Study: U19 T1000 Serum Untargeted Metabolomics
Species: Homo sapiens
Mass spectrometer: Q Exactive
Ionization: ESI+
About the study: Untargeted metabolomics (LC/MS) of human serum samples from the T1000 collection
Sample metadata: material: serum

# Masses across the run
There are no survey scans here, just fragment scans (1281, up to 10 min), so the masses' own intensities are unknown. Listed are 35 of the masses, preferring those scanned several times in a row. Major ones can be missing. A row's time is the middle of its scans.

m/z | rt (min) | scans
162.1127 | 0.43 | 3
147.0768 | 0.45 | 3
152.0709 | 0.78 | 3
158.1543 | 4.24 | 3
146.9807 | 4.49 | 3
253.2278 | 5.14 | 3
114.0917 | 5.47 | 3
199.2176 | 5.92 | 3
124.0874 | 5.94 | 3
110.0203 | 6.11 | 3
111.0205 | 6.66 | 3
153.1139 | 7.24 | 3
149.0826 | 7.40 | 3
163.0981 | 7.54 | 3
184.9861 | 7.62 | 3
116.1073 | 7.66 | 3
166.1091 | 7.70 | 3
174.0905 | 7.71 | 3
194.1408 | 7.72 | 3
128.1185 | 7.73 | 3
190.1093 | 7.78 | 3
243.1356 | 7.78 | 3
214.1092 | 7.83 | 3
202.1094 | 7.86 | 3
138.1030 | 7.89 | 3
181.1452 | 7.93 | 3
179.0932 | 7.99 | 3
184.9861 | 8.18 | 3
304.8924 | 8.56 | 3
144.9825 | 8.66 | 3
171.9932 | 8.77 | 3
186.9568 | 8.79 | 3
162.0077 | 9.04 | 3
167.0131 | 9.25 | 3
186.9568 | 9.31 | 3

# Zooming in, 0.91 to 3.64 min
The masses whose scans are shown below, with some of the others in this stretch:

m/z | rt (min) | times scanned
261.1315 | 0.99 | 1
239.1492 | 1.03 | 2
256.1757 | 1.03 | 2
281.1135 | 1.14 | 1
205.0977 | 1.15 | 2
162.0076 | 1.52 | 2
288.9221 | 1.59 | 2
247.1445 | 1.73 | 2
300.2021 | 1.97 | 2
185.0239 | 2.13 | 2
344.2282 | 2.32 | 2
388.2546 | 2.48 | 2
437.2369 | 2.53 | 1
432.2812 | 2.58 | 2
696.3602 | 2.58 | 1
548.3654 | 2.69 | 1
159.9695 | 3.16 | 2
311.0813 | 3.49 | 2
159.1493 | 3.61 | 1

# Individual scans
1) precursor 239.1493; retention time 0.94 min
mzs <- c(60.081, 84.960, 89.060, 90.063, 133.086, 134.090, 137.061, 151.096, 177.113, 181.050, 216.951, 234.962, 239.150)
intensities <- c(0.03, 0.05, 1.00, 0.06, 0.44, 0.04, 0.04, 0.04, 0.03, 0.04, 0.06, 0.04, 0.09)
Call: Likely pentaethylene glycol, OCCOCCOCCOCCOCCO (C10H22O6, [M+H]+). Class: Organooxygen compounds.
Chance of each structure for C10H22O6 [M+H]+:
- pentaethylene glycol, OCCOCCOCCOCCOCCO 85%
- something else 15%
Peaks:
- 239.150 C10H23O6+ precursor
- 137.061 C8H9O2+
- 133.086 C6H13O3+
- 89.060 C4H9O2+

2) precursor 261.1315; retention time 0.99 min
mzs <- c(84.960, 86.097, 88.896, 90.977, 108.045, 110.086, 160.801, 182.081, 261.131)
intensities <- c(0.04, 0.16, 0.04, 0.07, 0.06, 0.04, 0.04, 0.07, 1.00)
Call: Comes out with scan 1, and the two masses fit one molecule, C10H22O6, as [M+H]+ there and [M+Na]+ here. Going by this scan only: Small ions: 108.045 C6H6NO+, 86.097 C5H12N+. Formula: undetermined. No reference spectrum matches.

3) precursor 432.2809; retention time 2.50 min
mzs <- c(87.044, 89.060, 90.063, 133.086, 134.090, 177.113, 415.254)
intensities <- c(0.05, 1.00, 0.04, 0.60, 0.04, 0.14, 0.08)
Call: Likely Nonaethylene glycol, OCCOCCOCCOCCOCCOCCOCCOCCOCCO (C18H38O10, [M+NH4]+). Class: Organooxygen compounds.
Chance of each structure for C18H38O10 [M+NH4]+:
- Nonaethylene glycol, OCCOCCOCCOCCOCCOCCOCCOCCOCCO 88%
- something else 12%
Peaks:
- 415.254 C18H39O10+ (NH3 lost)
- 177.113 C8H17O4+
- 133.086 C6H13O3+
- 89.060 C4H9O2+
- 87.044 C4H7O2+

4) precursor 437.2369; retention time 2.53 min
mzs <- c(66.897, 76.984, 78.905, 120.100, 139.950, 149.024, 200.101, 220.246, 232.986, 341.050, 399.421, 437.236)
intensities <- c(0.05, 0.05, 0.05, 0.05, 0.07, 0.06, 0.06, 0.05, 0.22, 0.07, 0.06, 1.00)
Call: Comes out with scan 3, and the two masses fit one molecule, C18H38O10, as [M+NH4]+ there and [M+Na]+ here. The ion is then C18H38NaO10+.

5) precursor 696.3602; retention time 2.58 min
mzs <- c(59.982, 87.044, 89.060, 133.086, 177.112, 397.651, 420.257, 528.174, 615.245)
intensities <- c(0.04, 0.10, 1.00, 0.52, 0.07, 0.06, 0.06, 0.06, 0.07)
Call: Ranked ion formulas (unconfirmed): C35H54NO13+, score 0.61. If right, neutral C35H50O13, [M+NH4]+. Assuming C35H54NO13+: fragment formulas: 528.174 C23H30NO13+, 177.112 C8H17O4+, 133.086 C6H13O3+, 89.060 C4H9O2+, 87.044 C4H7O2+. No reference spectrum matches.

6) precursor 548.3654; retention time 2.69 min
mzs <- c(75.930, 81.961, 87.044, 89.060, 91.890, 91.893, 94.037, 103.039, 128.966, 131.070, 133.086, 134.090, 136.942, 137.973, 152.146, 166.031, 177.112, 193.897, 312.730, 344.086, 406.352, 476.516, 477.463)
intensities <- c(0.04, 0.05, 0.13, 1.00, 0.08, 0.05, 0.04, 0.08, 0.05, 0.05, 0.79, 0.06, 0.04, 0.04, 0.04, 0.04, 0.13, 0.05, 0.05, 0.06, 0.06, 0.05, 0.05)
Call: Ion C24H54NO12+, likely [M+NH4]+ of C24H50O12; structure open. Class: Organooxygen compounds. This scan alone may not settle the call.
Chance of each structure for C24H50O12 [M+NH4]+:
- OCCOCCOCCOCCOCCOCCCCOCCOCCOCCOCCOCCO (in silico) 8%
- CCC(COCCOCCOCCO)(COCCOCCOCCO)COCCOCCOCCO 5%
- something else 87%
Peaks:
- 177.112 C8H17O4+
- 133.086 C6H13O3+
- 131.070 C6H11O3+
- 103.039 C4H7O3+
- 89.060 C4H9O2+
- 87.044 C4H7O2+

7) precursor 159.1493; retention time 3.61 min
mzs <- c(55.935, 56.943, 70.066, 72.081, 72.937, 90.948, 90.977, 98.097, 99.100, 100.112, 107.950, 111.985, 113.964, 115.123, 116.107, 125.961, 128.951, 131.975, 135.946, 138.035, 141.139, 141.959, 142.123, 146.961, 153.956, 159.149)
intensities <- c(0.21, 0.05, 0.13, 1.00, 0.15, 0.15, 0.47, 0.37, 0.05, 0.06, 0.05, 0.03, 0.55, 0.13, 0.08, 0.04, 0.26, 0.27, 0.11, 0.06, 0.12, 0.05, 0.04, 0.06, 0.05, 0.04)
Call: Ion C8H19N2O+, likely [M+H]+ of C8H18N2O; structure open. Some main peaks are unassigned, so the spectrum may be mixed.

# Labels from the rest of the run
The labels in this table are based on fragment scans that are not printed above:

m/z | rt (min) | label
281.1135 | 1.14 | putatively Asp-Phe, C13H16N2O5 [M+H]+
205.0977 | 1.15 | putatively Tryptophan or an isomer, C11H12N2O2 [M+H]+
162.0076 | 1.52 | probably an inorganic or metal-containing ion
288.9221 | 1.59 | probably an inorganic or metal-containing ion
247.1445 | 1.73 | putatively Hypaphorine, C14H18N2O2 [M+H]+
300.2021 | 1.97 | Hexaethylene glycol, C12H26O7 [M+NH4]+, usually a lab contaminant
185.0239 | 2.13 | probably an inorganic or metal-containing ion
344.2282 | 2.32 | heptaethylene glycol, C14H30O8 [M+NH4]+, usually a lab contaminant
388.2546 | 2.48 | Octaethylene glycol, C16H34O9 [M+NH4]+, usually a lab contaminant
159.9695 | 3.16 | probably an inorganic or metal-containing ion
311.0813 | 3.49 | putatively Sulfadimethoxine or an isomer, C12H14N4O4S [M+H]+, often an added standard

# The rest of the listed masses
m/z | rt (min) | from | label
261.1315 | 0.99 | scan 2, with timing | probably [M+Na]+ of the molecule that gives 239.1492 (likely pentaethylene glycol), usually a lab contaminant
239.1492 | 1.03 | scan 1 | likely pentaethylene glycol, C10H22O6 [M+H]+, usually a lab contaminant
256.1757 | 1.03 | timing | probably [M+NH4]+ of the molecule that gives 239.1492 (likely pentaethylene glycol), usually a lab contaminant
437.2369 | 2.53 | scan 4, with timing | probably [M+Na]+ of the molecule that gives 432.2812 (likely Nonaethylene glycol), usually a lab contaminant
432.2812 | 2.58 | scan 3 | likely Nonaethylene glycol, C18H38O10 [M+NH4]+, usually a lab contaminant
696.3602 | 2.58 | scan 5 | unassigned
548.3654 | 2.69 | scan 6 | probably C24H50O12 [M+NH4]+, in a PEG-type series, so probably a contaminant
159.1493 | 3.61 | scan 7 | probably C8H18N2O [M+H]+ (the spectrum may be mixed)

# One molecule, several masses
- At 1.03 min, 3 masses probably come from one molecule, likely pentaethylene glycol (C10H22O6), usually a lab contaminant: 239.1492 [M+H]+, 261.1315 [M+Na]+ and 256.1757 [M+NH4]+.
- At 2.58 min, 2 masses probably come from one molecule, likely Nonaethylene glycol (C18H38O10), usually a lab contaminant: 432.2812 [M+NH4]+ and 437.2369 [M+Na]+.